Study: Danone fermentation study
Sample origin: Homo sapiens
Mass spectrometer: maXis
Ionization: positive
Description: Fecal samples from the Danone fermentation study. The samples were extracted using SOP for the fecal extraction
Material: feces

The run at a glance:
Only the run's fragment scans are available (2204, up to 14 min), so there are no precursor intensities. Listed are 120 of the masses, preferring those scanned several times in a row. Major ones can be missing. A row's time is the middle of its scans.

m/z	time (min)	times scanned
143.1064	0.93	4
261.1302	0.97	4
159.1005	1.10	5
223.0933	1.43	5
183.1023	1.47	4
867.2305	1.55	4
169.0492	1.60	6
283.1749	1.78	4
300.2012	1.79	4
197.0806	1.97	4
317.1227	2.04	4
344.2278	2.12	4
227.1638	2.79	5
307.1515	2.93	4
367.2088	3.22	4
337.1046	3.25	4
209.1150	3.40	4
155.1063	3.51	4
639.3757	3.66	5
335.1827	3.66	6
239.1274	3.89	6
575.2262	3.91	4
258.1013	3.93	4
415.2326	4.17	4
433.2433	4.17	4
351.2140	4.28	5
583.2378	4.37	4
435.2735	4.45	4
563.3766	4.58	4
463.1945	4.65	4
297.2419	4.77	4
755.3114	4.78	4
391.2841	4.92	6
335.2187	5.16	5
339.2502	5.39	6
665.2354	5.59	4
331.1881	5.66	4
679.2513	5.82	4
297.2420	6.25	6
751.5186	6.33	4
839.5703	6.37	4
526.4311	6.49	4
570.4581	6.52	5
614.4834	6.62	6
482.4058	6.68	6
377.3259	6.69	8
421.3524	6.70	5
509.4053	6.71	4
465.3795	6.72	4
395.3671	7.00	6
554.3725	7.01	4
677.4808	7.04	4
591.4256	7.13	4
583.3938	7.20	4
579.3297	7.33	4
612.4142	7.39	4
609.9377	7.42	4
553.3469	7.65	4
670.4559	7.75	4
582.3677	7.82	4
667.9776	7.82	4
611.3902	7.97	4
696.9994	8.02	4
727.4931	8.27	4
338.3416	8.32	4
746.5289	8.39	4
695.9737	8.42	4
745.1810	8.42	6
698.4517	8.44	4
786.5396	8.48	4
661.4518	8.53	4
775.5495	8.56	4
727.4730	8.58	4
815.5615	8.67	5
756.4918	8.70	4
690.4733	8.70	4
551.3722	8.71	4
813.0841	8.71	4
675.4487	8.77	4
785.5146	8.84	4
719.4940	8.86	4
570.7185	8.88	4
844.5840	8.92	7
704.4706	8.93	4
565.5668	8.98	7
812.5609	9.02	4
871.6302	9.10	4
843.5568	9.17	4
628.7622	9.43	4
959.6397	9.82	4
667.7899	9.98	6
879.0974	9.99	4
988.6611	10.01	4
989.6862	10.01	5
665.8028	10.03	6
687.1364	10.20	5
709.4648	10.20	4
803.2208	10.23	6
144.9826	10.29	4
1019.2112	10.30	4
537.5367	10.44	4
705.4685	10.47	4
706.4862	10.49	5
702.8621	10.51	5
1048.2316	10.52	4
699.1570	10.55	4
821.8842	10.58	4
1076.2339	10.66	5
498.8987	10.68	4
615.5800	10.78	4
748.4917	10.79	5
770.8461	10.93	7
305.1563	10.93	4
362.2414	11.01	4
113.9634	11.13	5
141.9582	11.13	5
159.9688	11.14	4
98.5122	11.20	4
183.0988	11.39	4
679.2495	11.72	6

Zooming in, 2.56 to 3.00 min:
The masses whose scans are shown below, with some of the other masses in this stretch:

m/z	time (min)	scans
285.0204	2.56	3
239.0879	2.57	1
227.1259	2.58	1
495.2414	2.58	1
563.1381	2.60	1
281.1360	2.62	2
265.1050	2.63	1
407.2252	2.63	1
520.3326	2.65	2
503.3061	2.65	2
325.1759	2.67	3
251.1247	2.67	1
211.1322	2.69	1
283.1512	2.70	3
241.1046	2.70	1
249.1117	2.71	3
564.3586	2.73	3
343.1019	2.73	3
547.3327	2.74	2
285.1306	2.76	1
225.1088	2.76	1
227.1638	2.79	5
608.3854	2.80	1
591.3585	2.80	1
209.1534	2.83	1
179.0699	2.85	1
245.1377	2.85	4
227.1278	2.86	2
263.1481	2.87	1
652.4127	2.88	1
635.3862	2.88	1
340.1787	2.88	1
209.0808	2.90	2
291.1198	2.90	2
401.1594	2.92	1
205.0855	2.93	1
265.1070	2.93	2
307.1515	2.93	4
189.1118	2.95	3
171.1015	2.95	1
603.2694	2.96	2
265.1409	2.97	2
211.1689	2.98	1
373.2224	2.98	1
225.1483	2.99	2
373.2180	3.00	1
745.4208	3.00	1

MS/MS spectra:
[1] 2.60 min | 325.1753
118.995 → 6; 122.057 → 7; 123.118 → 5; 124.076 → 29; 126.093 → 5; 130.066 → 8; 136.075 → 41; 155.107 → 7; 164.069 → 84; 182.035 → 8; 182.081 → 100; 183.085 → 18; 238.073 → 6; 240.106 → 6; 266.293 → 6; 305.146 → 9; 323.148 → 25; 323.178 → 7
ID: Ion C16H25N2O5+, likely [M+H]+ of C16H24N2O5; structure open. (p = 0.80).
Peak formulas, by exact mass:
  124.076 = C7H10NO+
  136.075 = C8H10NO+
  155.107 = C9H15O2+
  164.069 = C9H10NO2+
  182.081 = C9H12NO3+

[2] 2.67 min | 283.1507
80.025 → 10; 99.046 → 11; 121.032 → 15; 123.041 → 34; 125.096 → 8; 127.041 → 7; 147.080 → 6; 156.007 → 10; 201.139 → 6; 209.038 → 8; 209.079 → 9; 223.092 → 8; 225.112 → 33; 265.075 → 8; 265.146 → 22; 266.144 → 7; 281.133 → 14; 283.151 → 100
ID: Unknown.

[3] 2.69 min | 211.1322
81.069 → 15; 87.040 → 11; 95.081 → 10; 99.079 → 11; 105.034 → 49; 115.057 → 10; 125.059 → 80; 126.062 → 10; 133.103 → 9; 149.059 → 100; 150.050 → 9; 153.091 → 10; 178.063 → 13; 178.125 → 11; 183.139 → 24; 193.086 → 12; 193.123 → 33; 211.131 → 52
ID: Ion C12H19O3+, likely [M+H]+ of C12H18O3; structure open. (p = 0.74).
Peak formulas, by exact mass:
  81.069 = C6H9+
  99.079 = C6H11O+
  105.034 = C7H5O+
  125.059 = C7H9O2+ loss of C5H10O
  149.059 = C9H9O2+
  153.091 = C9H13O2+ loss of C3H6O
  211.131 = C12H19O3+ precursor
Chance of each structure for C12H18O3 [M+H]+:
  sedanonic acid, CCCCC(=O)C1CCCC=C1C(=O)O 0.08
  CC1(C)COC(=O)C2CCC=CC2OC1 0.03
  none of these 0.89

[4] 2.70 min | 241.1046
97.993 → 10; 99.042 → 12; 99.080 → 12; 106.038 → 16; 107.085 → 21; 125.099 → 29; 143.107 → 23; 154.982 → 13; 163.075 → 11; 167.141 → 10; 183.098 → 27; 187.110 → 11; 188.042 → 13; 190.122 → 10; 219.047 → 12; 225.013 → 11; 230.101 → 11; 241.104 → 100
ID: Low-mass fragments fit 143.107 C8H15O2+, 107.085 C8H11+.

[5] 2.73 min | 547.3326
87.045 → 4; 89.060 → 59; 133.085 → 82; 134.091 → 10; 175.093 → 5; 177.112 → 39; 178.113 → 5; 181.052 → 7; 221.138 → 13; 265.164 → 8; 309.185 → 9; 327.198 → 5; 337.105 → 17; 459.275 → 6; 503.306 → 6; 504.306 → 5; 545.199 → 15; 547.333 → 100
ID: [M+H]+ of C24H50O13; best candidate, uncertain: dodecaethylene glycol, OCCOCCOCCOCCOCCOCCOCCOCCOCCOCCOCCOCCO. (p = 0.69). Likely class: Organooxygen compounds.
Peak formulas, by exact mass:
  89.060 = C4H9O2+
  133.085 = C6H13O3+
  177.112 = C8H17O4+
  221.138 = C10H21O5+
  265.164 = C12H25O6+
  503.306 = C22H47O12+ loss of C2H4O
  547.333 = C24H51O13+ precursor
Chance of each structure for C24H50O13 [M+H]+:
  dodecaethylene glycol, OCCOCCOCCOCCOCCOCCOCCOCCOCCOCCOCCOCCO 0.69
  none of these 0.31

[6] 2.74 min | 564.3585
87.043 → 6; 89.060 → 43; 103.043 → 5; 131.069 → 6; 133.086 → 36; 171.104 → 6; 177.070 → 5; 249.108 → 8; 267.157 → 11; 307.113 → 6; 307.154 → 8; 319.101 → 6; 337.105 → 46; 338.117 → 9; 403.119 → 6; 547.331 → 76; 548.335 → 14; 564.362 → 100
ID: Comes out with scan 5, and the two masses fit one molecule, C24H50O13, as [M+H]+ there and [M+NH4]+ here. Without that clue: Mass differences fit NH3 to 547.331. Low-mass fragments fit 133.086 C6H13O3+, 89.060 C4H9O2+.

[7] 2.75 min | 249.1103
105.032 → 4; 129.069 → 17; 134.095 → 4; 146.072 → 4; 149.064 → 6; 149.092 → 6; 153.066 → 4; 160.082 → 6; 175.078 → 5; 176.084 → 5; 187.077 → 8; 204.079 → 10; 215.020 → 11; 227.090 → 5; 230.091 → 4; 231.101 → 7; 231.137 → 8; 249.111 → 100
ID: The ion is C14H17O4+. This scan alone may not settle the call.

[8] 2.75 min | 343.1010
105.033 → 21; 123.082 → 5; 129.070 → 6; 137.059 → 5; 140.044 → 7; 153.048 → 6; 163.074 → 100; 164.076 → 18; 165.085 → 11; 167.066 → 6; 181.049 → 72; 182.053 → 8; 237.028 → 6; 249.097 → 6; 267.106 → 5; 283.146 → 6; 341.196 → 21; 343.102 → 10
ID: Best ion formula, uncertain: C15H19O9+. This scan alone may not settle the call. (p = 0.81).
Peak formulas, by exact mass:
  105.033 = C7H5O+
  129.070 = C10H9+
  137.059 = C8H9O2+
  163.074 = C10H11O2+
  181.049 = C9H9O4+
  343.102 = C15H19O9+ precursor

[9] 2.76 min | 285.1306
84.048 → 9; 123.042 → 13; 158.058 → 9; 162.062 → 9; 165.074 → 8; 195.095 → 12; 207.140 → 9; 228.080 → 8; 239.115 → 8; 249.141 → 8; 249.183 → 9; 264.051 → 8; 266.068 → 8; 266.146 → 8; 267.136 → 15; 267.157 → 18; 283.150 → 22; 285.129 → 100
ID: Unassigned.

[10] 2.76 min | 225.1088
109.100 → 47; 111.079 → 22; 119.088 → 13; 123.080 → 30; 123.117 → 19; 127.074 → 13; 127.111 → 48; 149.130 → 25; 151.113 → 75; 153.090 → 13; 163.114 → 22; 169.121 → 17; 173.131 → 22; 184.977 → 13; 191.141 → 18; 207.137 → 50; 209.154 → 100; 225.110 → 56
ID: Low-mass fragments fit 123.117 C9H15+.

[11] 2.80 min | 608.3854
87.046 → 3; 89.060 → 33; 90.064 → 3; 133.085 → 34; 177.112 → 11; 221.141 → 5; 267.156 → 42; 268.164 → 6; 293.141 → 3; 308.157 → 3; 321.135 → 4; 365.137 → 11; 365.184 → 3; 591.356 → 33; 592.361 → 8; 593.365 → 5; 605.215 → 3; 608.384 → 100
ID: The ion is C26H58NO14+. (p = 1.00).
Peak formulas, by exact mass:
  89.060 = C4H9O2+
  133.085 = C6H13O3+
  177.112 = C8H17O4+
  221.141 = C13H19NO2+•
  591.356 = C26H55O14+ loss of NH3
  608.384 = C26H58NO14+ precursor

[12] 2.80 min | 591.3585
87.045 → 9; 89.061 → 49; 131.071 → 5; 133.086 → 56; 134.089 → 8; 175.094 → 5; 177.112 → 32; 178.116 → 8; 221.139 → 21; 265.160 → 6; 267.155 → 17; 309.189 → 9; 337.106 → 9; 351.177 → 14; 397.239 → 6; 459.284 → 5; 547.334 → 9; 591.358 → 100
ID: The ion is C26H55O14+. This scan alone may not settle the call.

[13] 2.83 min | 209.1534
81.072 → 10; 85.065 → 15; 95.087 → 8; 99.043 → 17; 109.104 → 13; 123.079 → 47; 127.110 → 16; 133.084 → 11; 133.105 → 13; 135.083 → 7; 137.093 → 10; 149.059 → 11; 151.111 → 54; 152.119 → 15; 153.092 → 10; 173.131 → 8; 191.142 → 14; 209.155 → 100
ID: Mass differences fit H2O to 191.142, 2 H2O to 173.131. Low-mass fragments fit 85.065 C5H9O+.

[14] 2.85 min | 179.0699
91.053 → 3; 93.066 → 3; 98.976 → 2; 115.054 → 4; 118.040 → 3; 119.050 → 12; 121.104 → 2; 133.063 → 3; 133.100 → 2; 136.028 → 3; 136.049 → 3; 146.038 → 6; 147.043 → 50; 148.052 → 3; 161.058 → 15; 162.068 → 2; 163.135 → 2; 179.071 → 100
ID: [M+H]+ of C10H10O3; best candidate, uncertain: Coniferyl aldehyde, COc1cc(C=CC=O)ccc1O. This scan alone may not settle the call. (p = 0.67).
Peak formulas, by exact mass:
  91.053 = C7H7+ loss of C3H4O3
  115.054 = C9H7+ loss of CH2O2 + H2O
  119.050 = C8H7O+ loss of C2H4O2
  147.043 = C9H7O2+ loss of CH4O
  179.071 = C10H11O3+ precursor
Chance of each structure for C10H10O3 [M+H]+:
  Coniferyl aldehyde, COc1cc(C=CC=O)ccc1O 0.67
  3-(3-hydroxy-4-methoxyphenyl)prop-2-enal, COc1ccc(C=CC=O)cc1O 0.04
  none of these 0.29

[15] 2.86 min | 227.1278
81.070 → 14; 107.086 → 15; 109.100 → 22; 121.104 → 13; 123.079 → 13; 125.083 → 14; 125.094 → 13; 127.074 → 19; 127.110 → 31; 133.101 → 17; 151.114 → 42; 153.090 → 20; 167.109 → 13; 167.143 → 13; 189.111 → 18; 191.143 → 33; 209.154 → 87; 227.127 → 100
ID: The ion is C12H19O4+. This scan alone may not settle the call. Much of the strong signal is not assigned to this ion.

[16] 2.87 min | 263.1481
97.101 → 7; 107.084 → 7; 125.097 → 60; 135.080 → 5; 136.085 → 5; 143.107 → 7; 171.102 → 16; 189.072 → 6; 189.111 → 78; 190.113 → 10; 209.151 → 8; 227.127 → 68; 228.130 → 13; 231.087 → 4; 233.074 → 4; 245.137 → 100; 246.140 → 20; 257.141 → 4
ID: Best ion formula, uncertain: C12H23O6+. This scan alone may not settle the call. (p = 0.80).
Peak formulas, by exact mass:
  97.101 = C7H13+
  125.097 = C8H13O+
  135.080 = C9H11O+
  143.107 = C8H15O2+
  171.102 = C9H15O3+ loss of C3H8O3
  189.111 = C9H17O4+ loss of C3H6O2
  227.127 = C12H19O4+ loss of 2 H2O
  245.137 = C12H21O5+ loss of H2O

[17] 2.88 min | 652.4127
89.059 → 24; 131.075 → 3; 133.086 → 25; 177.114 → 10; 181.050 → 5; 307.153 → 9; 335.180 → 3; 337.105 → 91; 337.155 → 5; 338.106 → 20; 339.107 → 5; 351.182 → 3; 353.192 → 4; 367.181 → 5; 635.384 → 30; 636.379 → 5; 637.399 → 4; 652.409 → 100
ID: The ion is C28H62NO15+.

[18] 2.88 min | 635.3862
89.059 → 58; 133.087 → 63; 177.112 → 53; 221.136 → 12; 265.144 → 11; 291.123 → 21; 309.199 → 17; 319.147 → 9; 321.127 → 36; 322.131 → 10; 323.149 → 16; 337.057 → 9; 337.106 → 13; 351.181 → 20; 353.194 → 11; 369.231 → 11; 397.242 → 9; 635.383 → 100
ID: Best ion formula, uncertain: C28H59O15+.

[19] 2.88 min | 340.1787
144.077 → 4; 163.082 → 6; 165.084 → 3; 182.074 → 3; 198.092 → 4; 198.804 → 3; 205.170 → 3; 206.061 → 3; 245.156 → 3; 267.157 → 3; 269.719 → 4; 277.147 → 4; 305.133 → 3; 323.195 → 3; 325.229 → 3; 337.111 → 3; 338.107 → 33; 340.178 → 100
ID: Not annotated.

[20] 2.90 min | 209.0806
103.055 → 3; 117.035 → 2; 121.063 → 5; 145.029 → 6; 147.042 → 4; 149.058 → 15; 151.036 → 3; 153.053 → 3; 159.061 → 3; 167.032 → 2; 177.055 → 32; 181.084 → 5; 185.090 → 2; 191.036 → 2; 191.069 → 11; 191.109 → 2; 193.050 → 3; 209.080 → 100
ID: Ion C11H13O4+, likely [M+H]+ of C11H12O4; structure open. This scan alone may not settle the call. (p = 0.91).
Peak formulas, by exact mass:
  121.063 = C8H9O+ loss of C3H4O3
  145.029 = C9H5O2+
  149.058 = C9H9O2+ loss of C2H4O2
  177.055 = C10H9O3+ loss of CH4O
  191.069 = C11H11O3+ loss of H2O
  193.050 = C10H9O4+ loss of CH4
  209.080 = C11H13O4+ precursor
Chance of each structure for C11H12O4 [M+H]+:
  Sinapaldehyde, COc1cc(C=CC=O)cc(OC)c1O 0.13
  none of these 0.87

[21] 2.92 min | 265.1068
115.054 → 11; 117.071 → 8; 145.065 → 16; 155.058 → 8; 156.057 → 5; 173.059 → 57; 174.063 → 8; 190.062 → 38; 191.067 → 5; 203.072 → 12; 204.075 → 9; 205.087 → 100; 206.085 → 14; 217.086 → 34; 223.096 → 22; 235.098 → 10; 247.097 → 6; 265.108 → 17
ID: The ion is C14H17O5+. This scan alone may not settle the call. (p = 0.92).
Peak formulas, by exact mass:
  115.054 = C9H7+
  145.065 = C10H9O+
  173.059 = C11H9O2+ loss of C3H8O3
  190.062 = C11H10O3+•
  217.086 = C13H13O3+ loss of CH4O2
  223.096 = C12H15O4+ loss of C2H2O
  247.097 = C14H15O4+ loss of H2O
  265.108 = C14H17O5+ precursor

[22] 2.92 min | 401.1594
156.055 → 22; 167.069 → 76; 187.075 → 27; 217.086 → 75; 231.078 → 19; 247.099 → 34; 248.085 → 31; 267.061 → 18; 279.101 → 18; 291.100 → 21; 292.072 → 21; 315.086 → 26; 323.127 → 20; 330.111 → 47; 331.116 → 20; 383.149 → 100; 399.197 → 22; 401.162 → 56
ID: Candidate ion formulas, none certain: C15H25N6O5S+ 0.11. Mass differences fit H2O to 383.149. Low-mass fragments fit 156.055 C9H6N3+.

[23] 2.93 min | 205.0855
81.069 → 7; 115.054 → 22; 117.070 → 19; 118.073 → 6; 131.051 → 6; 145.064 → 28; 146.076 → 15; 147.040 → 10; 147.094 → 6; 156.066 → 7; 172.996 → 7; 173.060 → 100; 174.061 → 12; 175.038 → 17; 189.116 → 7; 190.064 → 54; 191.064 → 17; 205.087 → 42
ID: Ion C12H13O3+, likely [M+H]+ of C12H12O3; structure open. This scan alone may not settle the call. (p = 0.73).
Peak formulas, by exact mass:
  81.069 = C6H9+
  115.054 = C9H7+ loss of C3H6O3
  117.070 = C9H9+ loss of C3H4O3
  145.064 = C10H9O+ loss of C2H4O2
  173.060 = C11H9O2+ loss of CH4O
  175.038 = C10H7O3+ loss of C2H6
  205.087 = C12H13O3+ precursor

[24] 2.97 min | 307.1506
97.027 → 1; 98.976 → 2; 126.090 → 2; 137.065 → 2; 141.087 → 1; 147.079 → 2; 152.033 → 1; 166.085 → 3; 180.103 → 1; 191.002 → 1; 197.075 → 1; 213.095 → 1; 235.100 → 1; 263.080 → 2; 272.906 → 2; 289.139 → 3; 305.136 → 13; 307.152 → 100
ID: Best ion formula, uncertain: C15H24NaO5+. This scan alone may not settle the call.

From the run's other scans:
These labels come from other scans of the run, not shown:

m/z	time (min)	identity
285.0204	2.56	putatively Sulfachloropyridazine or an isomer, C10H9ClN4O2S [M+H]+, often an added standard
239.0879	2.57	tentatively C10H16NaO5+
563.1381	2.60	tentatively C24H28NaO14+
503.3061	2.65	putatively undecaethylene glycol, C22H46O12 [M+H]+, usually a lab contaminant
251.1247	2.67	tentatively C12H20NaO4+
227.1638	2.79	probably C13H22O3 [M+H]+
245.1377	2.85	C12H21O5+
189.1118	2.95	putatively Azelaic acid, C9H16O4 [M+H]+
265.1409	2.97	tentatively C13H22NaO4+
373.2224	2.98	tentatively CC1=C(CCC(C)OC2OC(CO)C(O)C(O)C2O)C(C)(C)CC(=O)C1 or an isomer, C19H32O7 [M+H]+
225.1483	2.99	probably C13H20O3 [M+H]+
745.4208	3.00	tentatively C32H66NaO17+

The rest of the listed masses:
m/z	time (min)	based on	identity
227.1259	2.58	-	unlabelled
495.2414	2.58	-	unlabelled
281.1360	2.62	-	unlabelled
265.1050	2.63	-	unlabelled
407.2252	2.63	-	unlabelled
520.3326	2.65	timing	probably [M+NH4]+ of the molecule that gives 503.3061 (putatively undecaethylene glycol), usually a lab contaminant
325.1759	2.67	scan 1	probably C16H24N2O5 [M+H]+
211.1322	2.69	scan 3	probably C12H18O3 [M+H]+
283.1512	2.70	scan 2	unlabelled
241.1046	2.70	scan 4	unlabelled
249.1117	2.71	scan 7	probably C14H17O4+
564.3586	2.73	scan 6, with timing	probably [M+NH4]+ of the molecule that gives 547.3327 (tentatively dodecaethylene glycol), usually a lab contaminant
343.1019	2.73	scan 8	tentatively C15H19O9+
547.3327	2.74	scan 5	tentatively dodecaethylene glycol, C24H50O13 [M+H]+, usually a lab contaminant
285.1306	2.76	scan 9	unlabelled
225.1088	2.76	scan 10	unlabelled
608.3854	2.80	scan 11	C26H58NO14+
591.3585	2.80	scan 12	probably C26H55O14+, in a PEG-type series, so probably a contaminant
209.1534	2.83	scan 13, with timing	probably [M+H-H2O]+ of the molecule that gives 227.1638 (C13H22O3)
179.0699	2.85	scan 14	tentatively Coniferyl aldehyde, C10H10O3 [M+H]+
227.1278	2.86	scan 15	probably C12H19O4+ (the spectrum may be mixed)
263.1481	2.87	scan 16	tentatively C12H23O6+
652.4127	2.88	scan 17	probably C28H62NO15+
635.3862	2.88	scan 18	tentatively C28H59O15+, in a PEG-type series, so probably a contaminant
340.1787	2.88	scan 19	unlabelled
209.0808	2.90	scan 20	probably C11H12O4 [M+H]+
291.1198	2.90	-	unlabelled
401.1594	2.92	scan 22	unlabelled
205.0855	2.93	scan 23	probably C12H12O3 [M+H]+
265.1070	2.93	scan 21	probably C14H17O5+
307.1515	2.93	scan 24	tentatively C15H24NaO5+
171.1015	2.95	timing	probably [M+H-H2O]+ of the molecule that gives 189.1118 (putatively Azelaic acid)
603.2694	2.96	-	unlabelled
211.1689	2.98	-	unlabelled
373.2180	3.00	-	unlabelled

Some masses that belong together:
- At 2.65 min, 2 masses probably come from one molecule, putatively undecaethylene glycol (C22H46O12), usually a lab contaminant: 503.3061 [M+H]+ and 520.3326 [M+NH4]+.
- At 2.74 min, 2 masses probably come from one molecule, tentatively dodecaethylene glycol (C24H50O13), usually a lab contaminant: 547.3327 [M+H]+ and 564.3586 [M+NH4]+.
- At 2.79 min, 2 masses probably come from one molecule, C13H22O3: 227.1638 [M+H]+ and 209.1534 [M+H-H2O]+.
- At 2.95 min, 2 masses probably come from one molecule, putatively Azelaic acid (C9H16O4): 189.1118 [M+H]+ and 171.1015 [M+H-H2O]+.